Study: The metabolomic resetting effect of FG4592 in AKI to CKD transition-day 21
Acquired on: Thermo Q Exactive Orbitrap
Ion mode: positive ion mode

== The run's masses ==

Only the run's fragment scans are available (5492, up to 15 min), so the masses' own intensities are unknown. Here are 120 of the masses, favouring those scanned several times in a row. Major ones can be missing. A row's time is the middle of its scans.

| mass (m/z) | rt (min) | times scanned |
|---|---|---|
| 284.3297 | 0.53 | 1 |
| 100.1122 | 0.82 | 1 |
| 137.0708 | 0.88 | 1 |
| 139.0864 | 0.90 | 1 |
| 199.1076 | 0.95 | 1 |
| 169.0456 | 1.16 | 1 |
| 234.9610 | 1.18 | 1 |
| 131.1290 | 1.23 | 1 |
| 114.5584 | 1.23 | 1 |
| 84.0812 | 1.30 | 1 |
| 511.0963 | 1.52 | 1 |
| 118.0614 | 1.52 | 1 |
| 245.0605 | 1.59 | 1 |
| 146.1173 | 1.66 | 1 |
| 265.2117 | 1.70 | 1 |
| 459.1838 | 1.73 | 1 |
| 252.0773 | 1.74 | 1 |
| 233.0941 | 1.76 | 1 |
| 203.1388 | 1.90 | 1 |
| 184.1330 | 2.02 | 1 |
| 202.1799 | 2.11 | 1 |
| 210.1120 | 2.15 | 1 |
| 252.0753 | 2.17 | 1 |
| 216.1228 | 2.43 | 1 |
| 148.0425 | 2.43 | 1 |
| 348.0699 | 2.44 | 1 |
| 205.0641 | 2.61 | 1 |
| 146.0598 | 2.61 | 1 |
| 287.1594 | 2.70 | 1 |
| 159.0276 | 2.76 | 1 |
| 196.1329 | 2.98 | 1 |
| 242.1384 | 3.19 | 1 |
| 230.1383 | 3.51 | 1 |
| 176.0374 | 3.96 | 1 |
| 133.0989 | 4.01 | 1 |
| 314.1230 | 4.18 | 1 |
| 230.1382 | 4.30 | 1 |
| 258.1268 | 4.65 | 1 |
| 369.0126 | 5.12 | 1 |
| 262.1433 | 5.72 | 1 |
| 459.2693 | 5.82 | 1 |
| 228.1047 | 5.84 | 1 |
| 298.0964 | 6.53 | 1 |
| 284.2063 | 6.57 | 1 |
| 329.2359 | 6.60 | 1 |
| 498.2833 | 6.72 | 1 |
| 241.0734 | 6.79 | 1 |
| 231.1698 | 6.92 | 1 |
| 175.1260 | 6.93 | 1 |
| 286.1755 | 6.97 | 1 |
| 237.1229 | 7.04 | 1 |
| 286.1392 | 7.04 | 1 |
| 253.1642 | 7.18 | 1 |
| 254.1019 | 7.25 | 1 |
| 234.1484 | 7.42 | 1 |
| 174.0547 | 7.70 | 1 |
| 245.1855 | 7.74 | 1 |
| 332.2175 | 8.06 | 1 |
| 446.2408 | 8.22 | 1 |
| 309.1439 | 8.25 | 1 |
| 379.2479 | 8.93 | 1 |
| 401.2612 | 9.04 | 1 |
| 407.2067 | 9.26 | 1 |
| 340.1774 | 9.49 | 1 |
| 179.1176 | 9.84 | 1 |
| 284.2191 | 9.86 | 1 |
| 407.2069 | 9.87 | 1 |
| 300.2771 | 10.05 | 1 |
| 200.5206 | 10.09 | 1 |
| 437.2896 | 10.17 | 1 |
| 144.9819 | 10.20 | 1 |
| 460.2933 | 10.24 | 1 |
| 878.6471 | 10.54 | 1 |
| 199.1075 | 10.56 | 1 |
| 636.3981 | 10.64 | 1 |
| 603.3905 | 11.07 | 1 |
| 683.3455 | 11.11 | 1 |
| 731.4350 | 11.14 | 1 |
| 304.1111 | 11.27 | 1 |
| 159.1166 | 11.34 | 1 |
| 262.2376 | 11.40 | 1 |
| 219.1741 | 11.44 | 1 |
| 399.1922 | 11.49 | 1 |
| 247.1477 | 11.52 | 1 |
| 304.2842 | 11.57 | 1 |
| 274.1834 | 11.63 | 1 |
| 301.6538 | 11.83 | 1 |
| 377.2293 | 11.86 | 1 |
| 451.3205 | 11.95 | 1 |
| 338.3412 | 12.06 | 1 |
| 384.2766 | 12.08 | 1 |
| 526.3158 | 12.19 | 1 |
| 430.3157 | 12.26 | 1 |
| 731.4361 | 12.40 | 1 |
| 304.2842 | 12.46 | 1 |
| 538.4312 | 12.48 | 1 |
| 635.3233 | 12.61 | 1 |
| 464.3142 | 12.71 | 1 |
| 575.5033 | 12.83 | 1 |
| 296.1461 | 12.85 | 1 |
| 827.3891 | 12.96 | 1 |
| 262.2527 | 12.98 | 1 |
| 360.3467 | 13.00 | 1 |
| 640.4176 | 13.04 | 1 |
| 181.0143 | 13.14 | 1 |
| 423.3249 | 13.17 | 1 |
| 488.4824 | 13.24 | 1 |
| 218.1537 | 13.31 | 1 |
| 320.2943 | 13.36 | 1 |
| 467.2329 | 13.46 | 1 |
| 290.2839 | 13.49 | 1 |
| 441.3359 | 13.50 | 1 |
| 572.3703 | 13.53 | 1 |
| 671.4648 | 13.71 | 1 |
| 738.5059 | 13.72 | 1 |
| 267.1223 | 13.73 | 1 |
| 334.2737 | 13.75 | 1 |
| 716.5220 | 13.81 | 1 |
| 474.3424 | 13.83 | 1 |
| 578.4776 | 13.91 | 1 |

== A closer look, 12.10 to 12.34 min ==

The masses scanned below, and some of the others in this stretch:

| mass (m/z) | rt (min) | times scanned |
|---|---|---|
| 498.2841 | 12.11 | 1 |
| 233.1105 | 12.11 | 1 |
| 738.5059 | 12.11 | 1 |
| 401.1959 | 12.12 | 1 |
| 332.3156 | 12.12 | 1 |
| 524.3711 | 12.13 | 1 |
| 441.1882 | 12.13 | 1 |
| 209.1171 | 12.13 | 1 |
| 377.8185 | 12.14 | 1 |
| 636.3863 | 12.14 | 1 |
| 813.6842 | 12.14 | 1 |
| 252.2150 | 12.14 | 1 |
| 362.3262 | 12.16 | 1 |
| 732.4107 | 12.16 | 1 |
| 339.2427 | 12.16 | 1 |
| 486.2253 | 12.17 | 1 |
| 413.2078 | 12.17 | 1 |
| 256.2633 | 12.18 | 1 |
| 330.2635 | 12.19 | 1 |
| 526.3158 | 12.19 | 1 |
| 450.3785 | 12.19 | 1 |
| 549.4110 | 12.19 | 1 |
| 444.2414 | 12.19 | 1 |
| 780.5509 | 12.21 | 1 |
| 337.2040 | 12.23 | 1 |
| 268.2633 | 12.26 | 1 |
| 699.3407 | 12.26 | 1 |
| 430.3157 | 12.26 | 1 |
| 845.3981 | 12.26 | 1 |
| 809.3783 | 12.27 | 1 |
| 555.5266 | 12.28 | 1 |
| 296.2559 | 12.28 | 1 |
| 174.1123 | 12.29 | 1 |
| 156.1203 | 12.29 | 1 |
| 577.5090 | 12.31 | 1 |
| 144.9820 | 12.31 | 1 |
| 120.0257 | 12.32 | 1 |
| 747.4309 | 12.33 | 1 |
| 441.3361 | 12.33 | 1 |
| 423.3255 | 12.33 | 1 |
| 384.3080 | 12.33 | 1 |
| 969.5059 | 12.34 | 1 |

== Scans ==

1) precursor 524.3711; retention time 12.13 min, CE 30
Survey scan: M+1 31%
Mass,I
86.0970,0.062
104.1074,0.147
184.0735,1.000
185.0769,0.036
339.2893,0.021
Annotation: LPC 18:0, C26H54NO7P, [M+H]+; lysophosphatidylcholine by its class-specific fragments. The spectrum gives chain length, not branching or attachment site.
Peak formulas, by exact mass:
m/z 86.0970 C5H12N+
m/z 104.1074 C5H14NO+
m/z 184.0735 C5H15NO4P+

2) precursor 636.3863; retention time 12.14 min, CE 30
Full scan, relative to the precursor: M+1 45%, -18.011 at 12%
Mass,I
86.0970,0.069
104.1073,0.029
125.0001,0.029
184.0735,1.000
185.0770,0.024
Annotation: Ion formula probably C31H59NO10P+.
Peak formulas, by exact mass:
m/z 86.0970 C5H12N+
m/z 184.0735 C5H15NO4P+

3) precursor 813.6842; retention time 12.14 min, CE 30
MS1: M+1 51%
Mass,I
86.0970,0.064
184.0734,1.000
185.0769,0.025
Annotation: Lipid SM 42:2;O2 (C47H93N2O6P, [M+H]+); chains and positions are not fixed. Confidence 0.98.
Peak formulas, by exact mass:
m/z 86.0970 C5H12N+
m/z 184.0734 C5H15NO4P+

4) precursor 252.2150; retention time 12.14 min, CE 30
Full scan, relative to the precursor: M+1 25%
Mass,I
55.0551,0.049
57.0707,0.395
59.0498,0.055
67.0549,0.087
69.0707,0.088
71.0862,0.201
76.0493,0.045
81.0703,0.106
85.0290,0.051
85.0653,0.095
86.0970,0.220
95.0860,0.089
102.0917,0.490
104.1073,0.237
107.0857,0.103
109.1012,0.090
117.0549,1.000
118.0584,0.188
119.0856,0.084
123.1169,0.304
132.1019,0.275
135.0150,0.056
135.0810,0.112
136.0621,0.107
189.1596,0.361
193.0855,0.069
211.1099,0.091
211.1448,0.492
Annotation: Formula: undetermined. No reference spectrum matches.

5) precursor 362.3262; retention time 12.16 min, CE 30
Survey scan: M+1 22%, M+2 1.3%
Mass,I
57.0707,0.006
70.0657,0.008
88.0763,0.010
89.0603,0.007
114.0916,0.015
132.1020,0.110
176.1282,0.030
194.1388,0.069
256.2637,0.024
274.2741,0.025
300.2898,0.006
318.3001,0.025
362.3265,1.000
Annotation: The ion is C20H44NO4+. Confidence 1.00. Likely class: Organooxygen compounds.
Peak formulas, by exact mass:
m/z 57.0707 C4H9+
m/z 70.0657 C4H8N+
m/z 88.0763 C4H10NO+
m/z 114.0916 C6H12NO+
m/z 132.1020 C6H14NO2+
m/z 176.1282 C8H18NO3+
m/z 194.1388 C8H20NO4+
m/z 256.2637 C16H34NO+
m/z 274.2741 C16H36NO2+ (loss of C4H8O2)
m/z 300.2898 C18H38NO2+ (loss of C2H6O2)
m/z 318.3001 C18H40NO3+ (loss of C2H4O)
m/z 362.3265 precursor

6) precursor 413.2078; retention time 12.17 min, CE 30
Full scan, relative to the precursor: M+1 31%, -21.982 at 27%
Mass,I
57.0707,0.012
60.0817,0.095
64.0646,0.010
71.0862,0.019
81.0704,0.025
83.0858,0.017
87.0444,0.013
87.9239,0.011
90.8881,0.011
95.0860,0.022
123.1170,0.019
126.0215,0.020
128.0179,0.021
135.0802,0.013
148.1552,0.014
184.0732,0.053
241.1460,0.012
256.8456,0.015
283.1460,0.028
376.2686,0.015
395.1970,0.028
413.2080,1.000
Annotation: Small ions: 123.1170 C9H15+, 95.0860 C7H11+, 87.0444 C4H7O2+, 83.0858 C6H11+, 81.0704 C6H9+, 71.0862 C5H11+. Formula: undetermined. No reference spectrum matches.

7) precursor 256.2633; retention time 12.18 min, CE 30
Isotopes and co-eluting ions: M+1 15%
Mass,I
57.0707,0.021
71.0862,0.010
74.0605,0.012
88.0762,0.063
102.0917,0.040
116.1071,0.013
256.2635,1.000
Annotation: Palmitamide, C16H33NO, [M+H]+, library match (level 2). SMILES CCCCCCCCCCCCCCCC(N)=O Branching and double-bond position are not determined by this spectrum. Class: Fatty Acyls.
Peak formulas, by exact mass:
m/z 57.0707 C4H9+
m/z 71.0862 C5H11+
m/z 74.0605 C3H8NO+
m/z 88.0762 C4H10NO+
m/z 102.0917 C5H12NO+
m/z 116.1071 C6H14NO+
m/z 256.2635 precursor

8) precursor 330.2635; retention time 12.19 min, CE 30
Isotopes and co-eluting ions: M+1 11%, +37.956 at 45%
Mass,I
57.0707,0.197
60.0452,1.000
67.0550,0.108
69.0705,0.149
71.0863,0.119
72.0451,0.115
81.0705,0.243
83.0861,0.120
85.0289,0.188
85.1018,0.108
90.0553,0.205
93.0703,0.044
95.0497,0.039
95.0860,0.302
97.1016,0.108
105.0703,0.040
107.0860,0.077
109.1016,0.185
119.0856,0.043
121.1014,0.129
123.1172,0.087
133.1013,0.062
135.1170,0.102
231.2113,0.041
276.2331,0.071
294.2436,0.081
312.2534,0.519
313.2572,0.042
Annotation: The ion is C18H36NO4+. Confidence 0.99.
Peak formulas, by exact mass:
m/z 57.0707 C4H9+
m/z 60.0452 C2H6NO+
m/z 67.0550 C5H7+
m/z 69.0705 C5H9+
m/z 71.0863 C5H11+
m/z 72.0451 C3H6NO+
m/z 81.0705 C6H9+
m/z 83.0861 C6H11+
m/z 85.0289 C4H5O2+
m/z 85.1018 C6H13+
m/z 90.0553 C3H8NO2+
m/z 93.0703 C7H9+
m/z 95.0860 C7H11+
m/z 97.1016 C7H13+
m/z 107.0860 C8H11+
m/z 109.1016 C8H13+
m/z 119.0856 C9H11+
m/z 121.1014 C9H13+
m/z 123.1172 C9H15+
m/z 133.1013 C10H13+
m/z 135.1170 C10H15+
m/z 231.2113 C17H27+
m/z 276.2331 C18H30NO+ (loss of 3 H2O)
m/z 294.2436 C18H32NO2+ (loss of 2 H2O)
m/z 312.2534 C18H34NO3+ (loss of H2O)

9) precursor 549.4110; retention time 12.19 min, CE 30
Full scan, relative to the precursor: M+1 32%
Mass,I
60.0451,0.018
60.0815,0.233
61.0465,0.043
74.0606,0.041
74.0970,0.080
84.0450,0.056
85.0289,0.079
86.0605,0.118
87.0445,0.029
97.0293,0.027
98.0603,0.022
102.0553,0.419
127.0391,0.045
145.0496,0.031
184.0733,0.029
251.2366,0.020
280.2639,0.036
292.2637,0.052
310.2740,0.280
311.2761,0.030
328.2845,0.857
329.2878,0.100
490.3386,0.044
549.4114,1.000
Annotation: Small ions: 127.0391 C6H7O3+, 102.0553 C4H8NO2+, 86.0605 C4H8NO+, 85.0289 C4H5O2+, 84.0450 C4H6NO+, 74.0970 C4H12N+. Tentative formulas, best first: C28H57N2O8+, score 0.37. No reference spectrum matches.

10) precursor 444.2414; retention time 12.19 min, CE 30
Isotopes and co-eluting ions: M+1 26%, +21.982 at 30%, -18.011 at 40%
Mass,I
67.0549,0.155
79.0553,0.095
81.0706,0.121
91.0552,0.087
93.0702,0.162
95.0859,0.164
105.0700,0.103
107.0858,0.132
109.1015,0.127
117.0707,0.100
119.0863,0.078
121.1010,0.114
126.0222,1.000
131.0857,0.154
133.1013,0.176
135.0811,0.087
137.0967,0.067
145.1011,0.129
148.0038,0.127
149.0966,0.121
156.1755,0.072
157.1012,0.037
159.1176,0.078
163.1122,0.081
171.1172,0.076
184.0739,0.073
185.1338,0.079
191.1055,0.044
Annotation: Ion formula probably C22H38NO6S+. Confidence 0.59.
Peak formulas, by exact mass:
m/z 67.0549 C5H7+
m/z 79.0553 C6H7+
m/z 81.0706 C6H9+
m/z 91.0552 C7H7+
m/z 93.0702 C7H9+
m/z 95.0859 C7H11+
m/z 105.0700 C8H9+
m/z 107.0858 C8H11+
m/z 109.1015 C8H13+
m/z 117.0707 C9H9+
m/z 119.0863 C9H11+
m/z 121.1010 C9H13+
m/z 126.0222 C2H8NO3S+
m/z 131.0857 C10H11+
m/z 133.1013 C10H13+
m/z 135.0811 C9H11O+
m/z 137.0967 C9H13O+
m/z 145.1011 C11H13+
m/z 149.0966 C10H13O+
m/z 156.1755 C10H22N+
m/z 159.1176 C12H15+
m/z 163.1122 C11H15O+
m/z 171.1172 C13H15+
m/z 185.1338 C14H17+

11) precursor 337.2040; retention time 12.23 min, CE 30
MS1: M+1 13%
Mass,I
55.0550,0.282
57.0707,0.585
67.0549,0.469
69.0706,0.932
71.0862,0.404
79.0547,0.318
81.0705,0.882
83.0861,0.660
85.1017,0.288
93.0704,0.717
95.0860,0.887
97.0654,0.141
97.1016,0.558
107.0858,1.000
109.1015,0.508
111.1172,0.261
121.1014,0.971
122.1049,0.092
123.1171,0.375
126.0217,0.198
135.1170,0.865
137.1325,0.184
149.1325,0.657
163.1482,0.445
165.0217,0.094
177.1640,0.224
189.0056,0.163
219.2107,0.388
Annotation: Small ions: 163.1482 C12H19+, 149.1325 C11H17+, 137.1325 C10H17+, 135.1170 C10H15+, 123.1171 C9H15+, 121.1014 C9H13+, 111.1172 C8H15+, 109.1015 C8H13+, 107.0858 C8H11+, 97.1016 C7H13+, 97.0654 C6H9O+, 95.0860 C7H11+, 93.0704 C7H9+, 85.1017 C6H13+, 83.0861 C6H11+, 81.0705 C6H9+, 79.0547 C6H7+, 71.0862 C5H11+, 69.0706 C5H9+, 67.0549 C5H7+. Tentative formulas, best first: C16H33O5S+, score 0.16. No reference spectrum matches.

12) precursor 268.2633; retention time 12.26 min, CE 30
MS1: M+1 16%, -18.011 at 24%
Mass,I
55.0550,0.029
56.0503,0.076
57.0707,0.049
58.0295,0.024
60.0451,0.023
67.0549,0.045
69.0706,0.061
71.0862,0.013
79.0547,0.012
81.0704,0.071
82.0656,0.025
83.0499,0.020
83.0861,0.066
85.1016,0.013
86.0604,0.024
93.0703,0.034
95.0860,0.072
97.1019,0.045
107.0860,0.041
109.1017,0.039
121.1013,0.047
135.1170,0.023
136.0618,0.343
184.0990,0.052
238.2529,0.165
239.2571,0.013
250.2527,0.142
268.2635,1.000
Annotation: The ion is C17H34NO+. Confidence 1.00.
Peak formulas, by exact mass:
m/z 55.0550 C4H7+
m/z 56.0503 C3H6N+
m/z 57.0707 C4H9+
m/z 58.0295 C2H4NO+
m/z 60.0451 C2H6NO+
m/z 67.0549 C5H7+
m/z 69.0706 C5H9+
m/z 81.0704 C6H9+
m/z 82.0656 C5H8N+
m/z 83.0499 C5H7O+
m/z 83.0861 C6H11+
m/z 86.0604 C4H8NO+
m/z 93.0703 C7H9+
m/z 95.0860 C7H11+
m/z 97.1019 C7H13+
m/z 107.0860 C8H11+
m/z 109.1017 C8H13+
m/z 121.1013 C9H13+
m/z 135.1170 C10H15+
m/z 238.2529 C16H32N+ (loss of CH2O)
m/z 250.2527 C17H32N+ (loss of H2O)
m/z 268.2635 precursor

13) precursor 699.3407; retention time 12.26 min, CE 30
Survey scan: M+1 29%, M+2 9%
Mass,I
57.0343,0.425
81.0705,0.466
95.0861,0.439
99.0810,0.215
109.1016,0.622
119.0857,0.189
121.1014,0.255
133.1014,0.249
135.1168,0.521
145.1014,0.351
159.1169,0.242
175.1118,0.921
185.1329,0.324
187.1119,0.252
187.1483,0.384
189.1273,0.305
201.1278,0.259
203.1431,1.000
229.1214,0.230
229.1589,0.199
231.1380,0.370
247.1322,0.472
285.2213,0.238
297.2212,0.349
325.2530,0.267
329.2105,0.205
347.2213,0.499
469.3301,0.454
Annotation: Small ions: 159.1169 C12H15+, 145.1014 C11H13+, 135.1168 C10H15+, 133.1014 C10H13+, 121.1014 C9H13+, 119.0857 C9H11+, 109.1016 C8H13+, 99.0810 C6H11O+, 95.0861 C7H11+, 81.0705 C6H9+. Tentative formulas, best first: C25H56N4O16P+, score 0.28. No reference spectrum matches.

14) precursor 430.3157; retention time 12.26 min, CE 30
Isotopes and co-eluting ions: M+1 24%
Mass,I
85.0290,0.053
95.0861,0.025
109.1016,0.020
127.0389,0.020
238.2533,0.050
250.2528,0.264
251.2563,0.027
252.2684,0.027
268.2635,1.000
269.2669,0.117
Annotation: The ion is C23H44NO6+. Confidence 0.98.
Peak formulas, by exact mass:
m/z 85.0290 C4H5O2+
m/z 238.2533 C16H32N+
m/z 250.2528 C17H32N+
m/z 268.2635 C17H34NO+

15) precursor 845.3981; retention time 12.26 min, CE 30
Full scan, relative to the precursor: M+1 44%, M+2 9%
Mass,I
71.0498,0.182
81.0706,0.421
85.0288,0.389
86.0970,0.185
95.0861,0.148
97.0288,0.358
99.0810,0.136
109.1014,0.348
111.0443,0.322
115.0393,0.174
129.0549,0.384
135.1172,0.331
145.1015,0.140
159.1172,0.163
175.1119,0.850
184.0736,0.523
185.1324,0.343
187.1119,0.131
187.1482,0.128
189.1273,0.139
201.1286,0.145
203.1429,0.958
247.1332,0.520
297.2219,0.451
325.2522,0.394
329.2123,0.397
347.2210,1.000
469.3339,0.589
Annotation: Small ions: 159.1172 C12H15+, 145.1015 C11H13+, 135.1172 C10H15+, 129.0549 C6H9O3+, 115.0393 C5H7O3+, 111.0443 C6H7O2+, 109.1014 C8H13+, 99.0810 C6H11O+, 97.0288 C5H5O2+, 95.0861 C7H11+, 86.0970 C5H12N+, 85.0288 C4H5O2+, 81.0706 C6H9+, 71.0498 C4H7O+. Formula: undetermined. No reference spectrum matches.

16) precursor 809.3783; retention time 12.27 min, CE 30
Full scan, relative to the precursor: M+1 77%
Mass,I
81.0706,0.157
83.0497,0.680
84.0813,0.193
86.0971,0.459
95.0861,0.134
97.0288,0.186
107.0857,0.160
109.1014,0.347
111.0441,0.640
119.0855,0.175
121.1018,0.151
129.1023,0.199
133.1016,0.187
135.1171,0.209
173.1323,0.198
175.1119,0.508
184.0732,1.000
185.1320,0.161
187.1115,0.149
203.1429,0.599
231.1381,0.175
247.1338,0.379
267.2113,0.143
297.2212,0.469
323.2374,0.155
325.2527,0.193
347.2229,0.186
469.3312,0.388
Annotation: Small ions: 173.1323 C13H17+, 135.1171 C10H15+, 133.1016 C10H13+, 129.1023 C6H13N2O+, 121.1018 C9H13+, 119.0855 C9H11+, 111.0441 C6H7O2+, 109.1014 C8H13+, 107.0857 C8H11+, 97.0288 C5H5O2+, 95.0861 C7H11+, 86.0971 C5H12N+, 84.0813 C5H10N+, 83.0497 C5H7O+, 81.0706 C6H9+. Formula: undetermined. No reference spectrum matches.

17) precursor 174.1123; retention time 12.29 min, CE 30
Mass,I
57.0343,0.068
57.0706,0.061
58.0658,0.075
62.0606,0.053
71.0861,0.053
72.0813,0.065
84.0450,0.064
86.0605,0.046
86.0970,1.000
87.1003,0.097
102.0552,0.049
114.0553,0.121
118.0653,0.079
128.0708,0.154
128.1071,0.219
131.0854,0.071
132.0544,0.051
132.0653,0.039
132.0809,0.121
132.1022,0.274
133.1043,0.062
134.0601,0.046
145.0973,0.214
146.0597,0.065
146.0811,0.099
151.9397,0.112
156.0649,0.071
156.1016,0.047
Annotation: Ion formula probably C8H16NO3+. This spectrum alone may not be enough to confirm it. Confidence 0.82. The spectrum may be mixed.
Possible structures for C8H15NO3 [M+H]+ (probability):
N-acetyl-l-leucine, CC(=O)NC(CC(C)C)C(=O)O, p=0.41
N-Acetyl-allo-isoleucine, CCC(C)C(NC(C)=O)C(=O)O, p=0.04
something else, p=0.55
Peak formulas, by exact mass:
m/z 57.0343 C3H5O+
m/z 57.0706 C4H9+
m/z 58.0658 C3H8N+
m/z 62.0606 C2H8NO+
m/z 71.0861 C5H11+
m/z 72.0813 C4H10N+
m/z 84.0450 C4H6NO+ (loss of C4H10O2)
m/z 86.0605 C4H8NO+ (loss of C4H8O2)
m/z 86.0970 C5H12N+ (loss of C3H4O3)
m/z 102.0552 C4H8NO2+ (loss of C4H8O)
m/z 114.0553 C5H8NO2+ (loss of C3H8O)
m/z 128.0708 C6H10NO2+ (loss of C2H6O)
m/z 128.1071 C7H14NO+ (loss of CH2O2)
m/z 132.1022 C6H14NO2+ (loss of C2H2O)
m/z 146.0811 C6H12NO3+ (loss of C2H4)
m/z 156.1016 C8H14NO2+ (loss of H2O)

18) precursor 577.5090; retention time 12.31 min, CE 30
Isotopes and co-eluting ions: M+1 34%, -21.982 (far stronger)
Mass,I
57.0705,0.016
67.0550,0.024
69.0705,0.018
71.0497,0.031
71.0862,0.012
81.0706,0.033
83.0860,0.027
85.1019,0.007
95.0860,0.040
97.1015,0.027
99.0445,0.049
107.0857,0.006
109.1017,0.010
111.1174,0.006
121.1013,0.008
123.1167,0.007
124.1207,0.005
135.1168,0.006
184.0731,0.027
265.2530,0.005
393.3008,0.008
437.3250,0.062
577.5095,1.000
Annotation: Small ions: 135.1168 C10H15+, 123.1167 C9H15+, 121.1013 C9H13+, 111.1174 C8H15+, 109.1017 C8H13+, 107.0857 C8H11+, 99.0445 C5H7O2+, 97.1015 C7H13+, 95.0860 C7H11+, 85.1019 C6H13+, 83.0860 C6H11+, 81.0706 C6H9+, 71.0862 C5H11+, 71.0497 C4H7O+, 69.0705 C5H9+, 67.0550 C5H7+, 57.0705 C4H9+. Formula: undetermined. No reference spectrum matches.

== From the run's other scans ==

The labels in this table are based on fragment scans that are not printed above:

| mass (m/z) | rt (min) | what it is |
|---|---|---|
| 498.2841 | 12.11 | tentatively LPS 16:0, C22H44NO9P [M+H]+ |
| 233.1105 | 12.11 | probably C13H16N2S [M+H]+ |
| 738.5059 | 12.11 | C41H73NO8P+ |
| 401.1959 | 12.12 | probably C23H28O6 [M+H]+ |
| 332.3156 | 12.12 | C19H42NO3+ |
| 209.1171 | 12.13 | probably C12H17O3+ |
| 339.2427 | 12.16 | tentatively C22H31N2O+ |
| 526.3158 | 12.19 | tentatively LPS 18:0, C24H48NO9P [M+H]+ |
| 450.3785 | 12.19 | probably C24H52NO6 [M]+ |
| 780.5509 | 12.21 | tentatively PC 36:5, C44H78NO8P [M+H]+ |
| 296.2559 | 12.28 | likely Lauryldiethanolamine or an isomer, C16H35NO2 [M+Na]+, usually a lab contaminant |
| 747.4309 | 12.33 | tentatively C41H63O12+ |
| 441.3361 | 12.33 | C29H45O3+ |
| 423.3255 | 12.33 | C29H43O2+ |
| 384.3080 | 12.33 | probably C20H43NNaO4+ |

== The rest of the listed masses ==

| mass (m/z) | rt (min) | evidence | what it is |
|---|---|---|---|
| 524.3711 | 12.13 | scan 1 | LPC 18:0, C26H54NO7P [M+H]+ |
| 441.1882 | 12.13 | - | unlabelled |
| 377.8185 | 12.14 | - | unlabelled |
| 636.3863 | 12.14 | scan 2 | tentatively C31H59NO10P+ |
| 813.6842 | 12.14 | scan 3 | SM 42:2;O2, C47H93N2O6P [M+H]+ |
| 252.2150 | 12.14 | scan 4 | unlabelled |
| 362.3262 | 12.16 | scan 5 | C20H44NO4+ |
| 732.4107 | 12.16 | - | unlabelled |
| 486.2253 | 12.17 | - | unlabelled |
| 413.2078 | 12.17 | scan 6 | unlabelled |
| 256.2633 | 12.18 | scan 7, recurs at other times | putatively Palmitamide or an isomer, C16H33NO [M+H]+, usually a lab contaminant (perhaps background, or a peak's tail) |
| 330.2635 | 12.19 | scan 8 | C18H36NO4+ |
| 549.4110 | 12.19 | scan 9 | unlabelled |
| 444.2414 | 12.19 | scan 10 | tentatively C22H38NO6S+ |
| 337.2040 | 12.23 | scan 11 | unlabelled |
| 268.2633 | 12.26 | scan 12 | C17H34NO+ |
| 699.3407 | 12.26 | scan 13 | unlabelled |
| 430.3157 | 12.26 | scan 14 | C23H44NO6+ |
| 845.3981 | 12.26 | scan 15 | unlabelled |
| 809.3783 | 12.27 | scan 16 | unlabelled |
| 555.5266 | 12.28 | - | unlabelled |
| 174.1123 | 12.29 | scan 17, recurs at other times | tentatively C8H16NO3+ (the spectrum may be mixed) (perhaps background, or a peak's tail) |
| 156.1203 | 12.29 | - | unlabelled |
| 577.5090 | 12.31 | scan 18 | unlabelled |
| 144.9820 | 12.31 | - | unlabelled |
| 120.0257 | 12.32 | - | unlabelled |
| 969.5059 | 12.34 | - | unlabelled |